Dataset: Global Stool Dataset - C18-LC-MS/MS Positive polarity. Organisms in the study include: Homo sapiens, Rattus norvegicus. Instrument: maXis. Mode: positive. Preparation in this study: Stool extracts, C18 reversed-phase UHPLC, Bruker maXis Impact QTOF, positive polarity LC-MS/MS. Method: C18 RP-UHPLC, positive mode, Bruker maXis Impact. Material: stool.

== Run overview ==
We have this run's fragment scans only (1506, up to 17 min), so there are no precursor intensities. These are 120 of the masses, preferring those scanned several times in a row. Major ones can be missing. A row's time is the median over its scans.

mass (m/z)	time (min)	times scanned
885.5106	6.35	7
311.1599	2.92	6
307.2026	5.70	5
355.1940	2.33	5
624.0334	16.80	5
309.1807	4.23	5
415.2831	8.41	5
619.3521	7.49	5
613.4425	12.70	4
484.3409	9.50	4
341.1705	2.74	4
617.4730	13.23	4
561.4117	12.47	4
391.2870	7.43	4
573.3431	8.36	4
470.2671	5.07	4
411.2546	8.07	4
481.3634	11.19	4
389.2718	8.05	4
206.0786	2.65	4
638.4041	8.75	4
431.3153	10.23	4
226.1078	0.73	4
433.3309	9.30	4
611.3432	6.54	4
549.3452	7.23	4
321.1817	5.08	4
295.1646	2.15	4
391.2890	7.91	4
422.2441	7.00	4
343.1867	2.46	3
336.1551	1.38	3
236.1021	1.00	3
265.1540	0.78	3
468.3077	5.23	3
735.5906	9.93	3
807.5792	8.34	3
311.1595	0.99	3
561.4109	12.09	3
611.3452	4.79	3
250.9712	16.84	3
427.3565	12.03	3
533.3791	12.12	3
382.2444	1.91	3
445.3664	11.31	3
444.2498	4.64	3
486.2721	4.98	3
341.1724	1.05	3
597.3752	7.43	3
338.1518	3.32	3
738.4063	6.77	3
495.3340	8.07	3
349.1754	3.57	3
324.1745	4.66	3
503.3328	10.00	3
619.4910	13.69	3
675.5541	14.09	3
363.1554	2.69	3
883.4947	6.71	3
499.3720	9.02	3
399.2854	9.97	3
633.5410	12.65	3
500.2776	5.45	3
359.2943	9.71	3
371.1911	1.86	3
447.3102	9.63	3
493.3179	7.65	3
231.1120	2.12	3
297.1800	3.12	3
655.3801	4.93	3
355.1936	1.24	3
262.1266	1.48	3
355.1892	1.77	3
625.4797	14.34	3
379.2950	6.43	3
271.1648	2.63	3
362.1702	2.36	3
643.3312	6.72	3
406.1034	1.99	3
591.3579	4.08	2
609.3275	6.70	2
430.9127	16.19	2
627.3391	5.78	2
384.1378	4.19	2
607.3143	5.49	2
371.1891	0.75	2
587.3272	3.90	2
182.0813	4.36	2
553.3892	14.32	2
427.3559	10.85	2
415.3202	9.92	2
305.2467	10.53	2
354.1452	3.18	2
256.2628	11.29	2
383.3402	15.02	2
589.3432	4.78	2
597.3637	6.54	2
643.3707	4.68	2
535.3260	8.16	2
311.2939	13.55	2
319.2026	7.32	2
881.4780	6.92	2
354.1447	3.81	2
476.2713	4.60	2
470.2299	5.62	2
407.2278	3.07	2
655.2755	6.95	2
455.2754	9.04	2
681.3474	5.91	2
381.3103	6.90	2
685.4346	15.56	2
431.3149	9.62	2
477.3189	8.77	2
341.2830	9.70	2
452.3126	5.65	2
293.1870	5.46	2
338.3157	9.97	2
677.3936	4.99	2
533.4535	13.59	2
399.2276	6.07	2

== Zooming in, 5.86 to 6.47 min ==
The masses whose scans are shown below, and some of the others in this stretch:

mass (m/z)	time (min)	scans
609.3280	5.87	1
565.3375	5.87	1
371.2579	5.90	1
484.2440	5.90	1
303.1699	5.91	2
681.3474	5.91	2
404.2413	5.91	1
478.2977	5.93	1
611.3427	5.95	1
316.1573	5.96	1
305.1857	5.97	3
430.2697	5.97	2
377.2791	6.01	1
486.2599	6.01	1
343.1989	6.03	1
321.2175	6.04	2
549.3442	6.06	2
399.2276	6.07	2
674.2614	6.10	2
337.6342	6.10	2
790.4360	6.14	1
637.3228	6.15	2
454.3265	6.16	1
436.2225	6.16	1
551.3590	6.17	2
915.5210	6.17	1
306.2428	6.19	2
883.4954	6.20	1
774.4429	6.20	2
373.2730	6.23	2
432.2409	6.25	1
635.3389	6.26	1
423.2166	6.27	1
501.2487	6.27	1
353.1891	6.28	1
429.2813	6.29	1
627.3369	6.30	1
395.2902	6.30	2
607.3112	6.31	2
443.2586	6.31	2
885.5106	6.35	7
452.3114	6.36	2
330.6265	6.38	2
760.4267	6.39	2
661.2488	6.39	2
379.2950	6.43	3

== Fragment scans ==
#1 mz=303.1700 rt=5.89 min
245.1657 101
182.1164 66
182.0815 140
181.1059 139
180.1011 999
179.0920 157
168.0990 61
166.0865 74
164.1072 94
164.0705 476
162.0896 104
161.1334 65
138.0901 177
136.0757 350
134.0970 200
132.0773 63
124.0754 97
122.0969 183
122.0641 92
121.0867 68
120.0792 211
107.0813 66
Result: Tentative composition C17H23N2O3+. A better scan would help confirm this. Confidence 0.62.
Peak assignments: 107.0813 C3H11N2O2+; 120.0792 C8H10N+; 121.0867 C5H13O3+; 122.0969 C8H12N+; 124.0754 C7H10NO+; 134.0970 C9H12N+; 136.0757 C8H10NO+; 138.0901 C8H12NO+; 161.1334 C12H17+; 162.0896 C10H12NO+; 164.0705 C9H10NO2+; 164.1072 C10H14NO+; 166.0865 C9H12NO2+; 182.0815 C9H12NO3+; 182.1164 C10H16NO2+; 245.1657 C15H21N2O+ loss of C2H2O2

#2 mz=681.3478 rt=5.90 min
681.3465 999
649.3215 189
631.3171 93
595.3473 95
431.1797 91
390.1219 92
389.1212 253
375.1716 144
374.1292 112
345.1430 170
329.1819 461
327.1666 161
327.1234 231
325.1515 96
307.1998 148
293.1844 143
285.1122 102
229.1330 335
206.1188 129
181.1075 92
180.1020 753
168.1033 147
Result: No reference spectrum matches. Candidate ion formulas, none certain: C36H49N4O9+, score 0.12. Precursor loses CH4O to 649.3215, C3H2O3 to 595.3473. Low-mass fragments fit 168.1033 C9H14NO2+.

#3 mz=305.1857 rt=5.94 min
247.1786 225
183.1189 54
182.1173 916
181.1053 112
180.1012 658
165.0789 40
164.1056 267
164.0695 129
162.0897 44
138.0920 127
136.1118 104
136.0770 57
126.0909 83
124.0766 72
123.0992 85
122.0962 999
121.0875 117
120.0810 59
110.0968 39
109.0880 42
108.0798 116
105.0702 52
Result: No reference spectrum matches. Candidate ion formulas, none certain: C17H25N2O3+, score 0.52. Top candidate: [M+H]+ of C17H24N2O3. Under C17H25N2O3+: peaks explained: 247.1786 C15H23N2O+, 182.1173 C10H16NO2+, 164.1056 C10H14NO+, 164.0695 C9H10NO2+, 162.0897 C10H12NO+, 138.0920 C8H12NO+, 136.1118 C9H14N+, 136.0770 C8H10NO+, 126.0909 C7H12NO+, 124.0766 C7H10NO+, 122.0962 C8H12N+, 120.0810 C8H10N+, 108.0798 C7H10N+, 105.0702 C8H9+.

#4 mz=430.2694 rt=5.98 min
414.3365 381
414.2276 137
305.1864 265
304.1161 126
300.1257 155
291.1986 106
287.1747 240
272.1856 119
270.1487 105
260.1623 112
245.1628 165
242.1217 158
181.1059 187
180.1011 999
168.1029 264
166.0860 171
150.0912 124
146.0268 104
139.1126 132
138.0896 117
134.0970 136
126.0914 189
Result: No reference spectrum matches. No formula scored well. Low-mass fragments fit 139.1126 C9H15O+, 134.0970 C9H12N+.

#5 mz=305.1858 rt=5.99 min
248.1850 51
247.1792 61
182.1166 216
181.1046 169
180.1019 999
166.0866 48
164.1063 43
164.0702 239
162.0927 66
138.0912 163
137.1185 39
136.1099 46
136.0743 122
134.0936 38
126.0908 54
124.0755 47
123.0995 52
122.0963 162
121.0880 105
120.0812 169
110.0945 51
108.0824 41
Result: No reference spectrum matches. Candidate ion formulas, none certain: C17H25N2O3+, score 0.46. Low-mass fragments fit 122.0963 C8H12N+, 120.0812 C8H10N+.

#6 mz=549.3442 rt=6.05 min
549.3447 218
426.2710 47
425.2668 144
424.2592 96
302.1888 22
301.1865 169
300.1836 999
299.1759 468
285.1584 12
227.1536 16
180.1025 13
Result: C32H45N4O4+; most likely C32H44N4O4 as [M+H]+. No structure assigned. Confidence 0.89. Class: Tetrapyrroles and derivatives. A better scan would help confirm this.
Peak assignments: 299.1759 C18H23N2O2+; 425.2668 C27H37O4+; 549.3447 C32H45N4O4+ precursor

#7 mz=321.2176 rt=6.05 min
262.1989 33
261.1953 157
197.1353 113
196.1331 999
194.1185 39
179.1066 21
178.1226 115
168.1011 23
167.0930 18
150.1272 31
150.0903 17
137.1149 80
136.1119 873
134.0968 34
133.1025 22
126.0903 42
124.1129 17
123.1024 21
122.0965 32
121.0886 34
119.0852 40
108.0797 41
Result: Tentative composition C18H29N2O3+. Confidence 0.81.
Peak assignments: 108.0797 C7H10N+; 126.0903 C7H12NO+; 136.1119 C9H14N+; 178.1226 C11H16NO+; 196.1331 C11H18NO2+; 261.1953 C16H25N2O+ loss of C2H4O2

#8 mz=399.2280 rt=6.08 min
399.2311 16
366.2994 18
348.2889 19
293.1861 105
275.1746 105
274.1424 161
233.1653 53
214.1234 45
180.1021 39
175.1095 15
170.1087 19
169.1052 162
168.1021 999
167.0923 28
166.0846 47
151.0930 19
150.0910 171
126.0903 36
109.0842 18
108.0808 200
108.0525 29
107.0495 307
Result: C23H31N2O4+; most likely C23H30N2O4 as [M+H]+. No structure assigned. Confidence 0.84.
Peak assignments: 107.0495 C7H7O+; 108.0808 C7H10N+; 150.0910 C9H12NO+; 166.0846 C9H12NO2+; 168.1021 C9H14NO2+; 214.1234 C14H16NO+; 233.1653 C14H21N2O+; 274.1424 C16H20NO3+; 275.1746 C16H23N2O2+; 293.1861 C16H25N2O3+; 399.2311 C23H31N2O4+ precursor

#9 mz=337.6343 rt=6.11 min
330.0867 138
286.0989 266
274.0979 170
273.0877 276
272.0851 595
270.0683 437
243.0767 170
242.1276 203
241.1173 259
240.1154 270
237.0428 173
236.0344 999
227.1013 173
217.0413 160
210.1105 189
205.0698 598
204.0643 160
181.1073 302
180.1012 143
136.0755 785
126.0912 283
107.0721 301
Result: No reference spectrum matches. No formula scored well.

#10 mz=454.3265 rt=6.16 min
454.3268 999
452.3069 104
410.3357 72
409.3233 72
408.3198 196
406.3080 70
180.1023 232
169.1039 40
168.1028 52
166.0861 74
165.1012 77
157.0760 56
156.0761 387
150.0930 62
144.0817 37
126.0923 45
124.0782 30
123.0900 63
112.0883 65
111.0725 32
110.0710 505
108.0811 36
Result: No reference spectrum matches. Candidate ion formulas, none certain: C24H44N3O5+, score 0.81. Top candidate: [M+H]+ of C24H43N3O5. Under C24H44N3O5+: assigned ions: 410.3357 C23H44N3O3+, 408.3198 C23H42N3O3+, 406.3080 C23H40N3O3+, 168.1028 C9H14NO2+, 166.0861 C9H12NO2+, 165.1012 C9H13N2O+, 157.0760 C10H9N2+, 156.0761 C6H10N3O2+, 144.0817 C10H10N+, 126.0923 C7H12NO+, 123.0900 C7H11N2+, 110.0710 C5H8N3+, 108.0811 C7H10N+. Precursor loses CO2 to 410.3357, CH2O2 to 408.3198.

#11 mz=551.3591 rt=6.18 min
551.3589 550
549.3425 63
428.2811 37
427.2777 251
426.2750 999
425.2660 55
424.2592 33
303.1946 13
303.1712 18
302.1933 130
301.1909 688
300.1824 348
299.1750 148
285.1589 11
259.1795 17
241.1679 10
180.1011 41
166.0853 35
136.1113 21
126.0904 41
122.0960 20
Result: Tentative composition C32H47N4O4+. Confidence 0.50.
Peak assignments: 126.0904 C7H12NO+; 299.1750 C18H23N2O2+; 301.1909 C18H25N2O2+; 425.2660 C27H37O4+; 551.3589 C32H47N4O4+ precursor

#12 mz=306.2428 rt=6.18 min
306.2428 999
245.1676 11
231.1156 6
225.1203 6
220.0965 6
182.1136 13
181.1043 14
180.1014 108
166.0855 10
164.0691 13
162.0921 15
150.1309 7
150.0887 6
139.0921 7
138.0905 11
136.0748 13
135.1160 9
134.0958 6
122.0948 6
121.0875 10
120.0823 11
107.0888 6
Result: Tentative composition C19H32NO2+. Confidence 0.80.
Peak assignments: 122.0948 C8H12N+; 134.0958 C9H12N+; 135.1160 C10H15+; 136.0748 C8H10NO+; 138.0905 C8H12NO+; 162.0921 C10H12NO+; 164.0691 C9H10NO2+; 166.0855 C9H12NO2+; 306.2428 C19H32NO2+ precursor

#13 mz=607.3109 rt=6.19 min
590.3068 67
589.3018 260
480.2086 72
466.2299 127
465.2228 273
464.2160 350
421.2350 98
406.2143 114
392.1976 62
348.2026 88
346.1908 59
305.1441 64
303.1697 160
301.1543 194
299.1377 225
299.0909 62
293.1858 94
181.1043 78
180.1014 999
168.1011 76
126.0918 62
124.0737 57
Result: C33H43N4O7+; most likely C33H42N4O7 as [M+H]+. No structure assigned. Confidence 0.90. Class: Tetrapyrroles and derivatives.
Peak assignments: 126.0918 C7H12NO+; 168.1011 C9H14NO2+; 293.1858 C16H25N2O3+; 299.1377 C17H19N2O3+; 301.1543 C17H21N2O3+; 303.1697 C17H23N2O3+; 305.1441 C11H21N4O6+; 346.1908 C22H24N3O+; 348.2026 C16H30NO7+; 392.1976 C23H26N3O3+; 406.2143 C24H28N3O3+; 464.2160 C26H30N3O5+; 465.2228 C28H33O6+; 466.2299 C26H32N3O5+; 480.2086 C26H30N3O6+; 589.3018 C33H41N4O6+ loss of H2O

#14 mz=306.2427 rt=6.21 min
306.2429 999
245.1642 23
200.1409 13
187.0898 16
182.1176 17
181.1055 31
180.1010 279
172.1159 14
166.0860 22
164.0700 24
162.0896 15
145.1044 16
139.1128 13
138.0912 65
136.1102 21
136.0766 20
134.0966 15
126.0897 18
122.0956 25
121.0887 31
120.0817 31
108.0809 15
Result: Tentative composition C19H32NO2+. Confidence 0.78.
Peak assignments: 108.0809 C7H10N+; 120.0817 C8H10N+; 122.0956 C8H12N+; 126.0897 C7H12NO+; 134.0966 C9H12N+; 136.0766 C8H10NO+; 138.0912 C8H12NO+; 139.1128 C9H15O+; 162.0896 C10H12NO+; 164.0700 C9H10NO2+; 166.0860 C9H12NO2+; 182.1176 C10H16NO2+; 306.2429 C19H32NO2+ precursor

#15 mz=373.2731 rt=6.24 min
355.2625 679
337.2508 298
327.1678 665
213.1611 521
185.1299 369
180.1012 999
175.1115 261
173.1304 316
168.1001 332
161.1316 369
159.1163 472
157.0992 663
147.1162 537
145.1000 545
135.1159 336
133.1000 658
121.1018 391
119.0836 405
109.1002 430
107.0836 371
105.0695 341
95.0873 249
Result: Composition C24H37O3+; not identified further. Much of the strong signal is not assigned to this ion.

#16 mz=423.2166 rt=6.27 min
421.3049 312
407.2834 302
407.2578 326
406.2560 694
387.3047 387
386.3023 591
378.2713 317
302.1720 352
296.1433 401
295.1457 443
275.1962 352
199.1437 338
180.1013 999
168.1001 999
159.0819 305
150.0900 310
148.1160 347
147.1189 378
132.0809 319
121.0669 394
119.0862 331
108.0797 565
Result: Tentative composition C21H36NaO5S+. This ion alone may not settle the call. Much of the strong signal is not assigned to this ion.

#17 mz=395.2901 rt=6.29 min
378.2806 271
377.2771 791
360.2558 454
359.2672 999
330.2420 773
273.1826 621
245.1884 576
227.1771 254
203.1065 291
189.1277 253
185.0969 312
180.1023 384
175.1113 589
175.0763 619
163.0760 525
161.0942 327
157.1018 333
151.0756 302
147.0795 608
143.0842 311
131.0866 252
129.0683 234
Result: Best formula C22H38N2O4 as [M+H]+; not identified further.
Peak assignments: 129.0683 C10H9+; 131.0866 C10H11+; 143.0842 C11H11+; 147.0795 C10H11O+; 151.0756 C9H11O2+; 157.1018 C12H13+; 163.0760 C10H11O2+; 175.0763 C11H11O2+; 175.1113 C12H15O+; 185.0969 C13H13O+; 189.1277 C13H17O+; 203.1065 C13H15O2+; 227.1771 C12H23N2O2+; 245.1884 C17H25O+; 273.1826 C13H25N2O4+; 330.2420 C21H32NO2+; 359.2672 C22H35N2O2+ loss of 2 H2O; 360.2558 C22H34NO3+ loss of H2O + NH3; 377.2771 C22H37N2O3+ loss of H2O

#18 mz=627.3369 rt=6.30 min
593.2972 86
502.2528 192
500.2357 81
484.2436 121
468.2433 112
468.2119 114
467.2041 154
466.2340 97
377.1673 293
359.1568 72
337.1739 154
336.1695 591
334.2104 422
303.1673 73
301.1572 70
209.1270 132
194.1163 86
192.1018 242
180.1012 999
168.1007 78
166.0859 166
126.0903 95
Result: Tentative composition C33H47N4O8+. This ion alone may not settle the call. Confidence 0.61.
Peak assignments: 126.0903 C7H12NO+; 166.0859 C9H12NO2+; 168.1007 C9H14NO2+; 192.1018 C11H14NO2+; 194.1163 C11H16NO2+; 209.1270 C11H17N2O2+; 334.2104 C18H28N3O3+; 336.1695 C20H22N3O2+; 467.2041 C27H31O7+; 500.2357 C26H34N3O7+; 502.2528 C26H36N3O7+; 593.2972 C32H41N4O7+

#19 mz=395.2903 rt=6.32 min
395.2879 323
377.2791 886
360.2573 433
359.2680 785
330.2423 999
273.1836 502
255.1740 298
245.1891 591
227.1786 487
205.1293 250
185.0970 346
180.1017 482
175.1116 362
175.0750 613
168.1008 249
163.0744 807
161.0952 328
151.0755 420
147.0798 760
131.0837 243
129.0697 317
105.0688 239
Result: C22H39N2O4+ fits the precursor's mass; [M+H]+ of C22H38N2O4. Structure not assigned.
Peak assignments: 105.0688 C8H9+; 129.0697 C10H9+; 147.0798 C10H11O+; 151.0755 C9H11O2+; 161.0952 C11H13O+; 163.0744 C10H11O2+; 168.1008 C9H14NO2+; 175.0750 C11H11O2+; 175.1116 C12H15O+; 185.0970 C13H13O+; 245.1891 C17H25O+; 330.2423 C21H32NO2+; 359.2680 C22H35N2O2+ loss of 2 H2O; 377.2791 C22H37N2O3+ loss of H2O; 395.2879 C22H39N2O4+ precursor

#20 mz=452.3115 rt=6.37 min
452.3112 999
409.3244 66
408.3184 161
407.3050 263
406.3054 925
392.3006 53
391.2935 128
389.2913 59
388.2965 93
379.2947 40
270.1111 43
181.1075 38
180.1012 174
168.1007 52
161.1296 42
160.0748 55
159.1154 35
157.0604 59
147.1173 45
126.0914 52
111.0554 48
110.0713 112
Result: C24H42N3O5+; most likely C24H41N3O5 as [M+H]+. No structure assigned. Confidence 0.75.
Peak assignments: 110.0713 C5H8N3+; 111.0554 C5H7N2O+; 126.0914 C7H12NO+; 147.1173 C11H15+; 157.0604 C6H9N2O3+; 160.0748 C10H10NO+; 161.1296 C7H17N2O2+; 168.1007 C9H14NO2+; 379.2947 C22H39N2O3+ loss of C2H3NO2; 388.2965 C23H38N3O2+ loss of CH2O2 + H2O; 391.2935 C23H39N2O3+ loss of CH3NO2; 406.3054 C23H40N3O3+ loss of CH2O2; 408.3184 C23H42N3O3+ loss of CO2; 452.3112 C24H42N3O5+ precursor
Possible structures for C24H41N3O5 [M+H]+ (probability): O=C(O)CCCCCCCCCCCCCCCCC(=O)NC(Cc1cnc[nH]1)C(=O)O (in silico) 0.17; not listed 0.83

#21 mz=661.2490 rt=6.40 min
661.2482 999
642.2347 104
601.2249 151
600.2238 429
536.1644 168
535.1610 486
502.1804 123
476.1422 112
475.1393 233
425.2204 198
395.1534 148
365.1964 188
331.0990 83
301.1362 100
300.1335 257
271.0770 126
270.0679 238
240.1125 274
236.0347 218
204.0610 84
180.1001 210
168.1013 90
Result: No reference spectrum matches. No formula scored well.

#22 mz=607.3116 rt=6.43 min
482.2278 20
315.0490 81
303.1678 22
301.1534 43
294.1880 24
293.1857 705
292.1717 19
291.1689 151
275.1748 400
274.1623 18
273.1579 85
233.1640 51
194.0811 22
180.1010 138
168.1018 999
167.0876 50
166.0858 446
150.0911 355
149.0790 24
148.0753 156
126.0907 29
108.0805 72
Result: Tentative composition C33H43N4O7+. Confidence 0.74.
Peak assignments: 108.0805 C7H10N+; 148.0753 C9H10NO+; 150.0911 C9H12NO+; 166.0858 C9H12NO2+; 168.1018 C9H14NO2+; 233.1640 C14H21N2O+; 275.1748 C16H23N2O2+; 291.1689 C16H23N2O3+; 293.1857 C16H25N2O3+; 301.1534 C17H21N2O3+

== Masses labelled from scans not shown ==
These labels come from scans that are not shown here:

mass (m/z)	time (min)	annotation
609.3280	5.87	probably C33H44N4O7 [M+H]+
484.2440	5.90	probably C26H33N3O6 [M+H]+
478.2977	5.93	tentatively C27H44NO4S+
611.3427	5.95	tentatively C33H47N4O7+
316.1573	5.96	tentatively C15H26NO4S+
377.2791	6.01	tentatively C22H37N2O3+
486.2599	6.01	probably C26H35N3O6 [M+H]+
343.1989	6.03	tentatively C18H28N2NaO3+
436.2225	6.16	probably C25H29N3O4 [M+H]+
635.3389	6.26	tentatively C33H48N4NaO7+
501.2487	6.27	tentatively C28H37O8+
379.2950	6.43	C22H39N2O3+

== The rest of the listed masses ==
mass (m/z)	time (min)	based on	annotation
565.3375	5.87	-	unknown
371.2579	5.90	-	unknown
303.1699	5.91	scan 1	tentatively C17H23N2O3+
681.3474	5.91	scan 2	unknown
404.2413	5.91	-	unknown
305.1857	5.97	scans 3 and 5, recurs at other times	unknown (perhaps background, or a peak's tail)
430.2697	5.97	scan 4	unknown
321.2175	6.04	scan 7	tentatively C18H29N2O3+
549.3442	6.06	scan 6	probably C32H44N4O4 [M+H]+
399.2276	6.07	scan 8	probably C23H30N2O4 [M+H]+
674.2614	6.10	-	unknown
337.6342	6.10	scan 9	unknown
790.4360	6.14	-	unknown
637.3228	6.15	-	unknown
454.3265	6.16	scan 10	unknown
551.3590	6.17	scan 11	tentatively C32H47N4O4+
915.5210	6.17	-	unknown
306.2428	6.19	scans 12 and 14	tentatively C19H32NO2+
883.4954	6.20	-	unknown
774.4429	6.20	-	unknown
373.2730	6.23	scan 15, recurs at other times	probably C24H37O3+ (the spectrum may be mixed) (perhaps background, or a peak's tail)
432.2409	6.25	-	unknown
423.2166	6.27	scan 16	tentatively C21H36NaO5S+ (the spectrum may be mixed)
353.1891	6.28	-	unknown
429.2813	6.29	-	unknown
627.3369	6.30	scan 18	tentatively C33H47N4O8+
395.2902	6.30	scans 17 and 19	probably C22H38N2O4 [M+H]+
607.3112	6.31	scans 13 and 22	probably C33H42N4O7 [M+H]+
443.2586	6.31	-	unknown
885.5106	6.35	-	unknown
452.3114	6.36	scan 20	probably C24H41N3O5 [M+H]+
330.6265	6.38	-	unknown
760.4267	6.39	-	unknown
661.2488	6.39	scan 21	unknown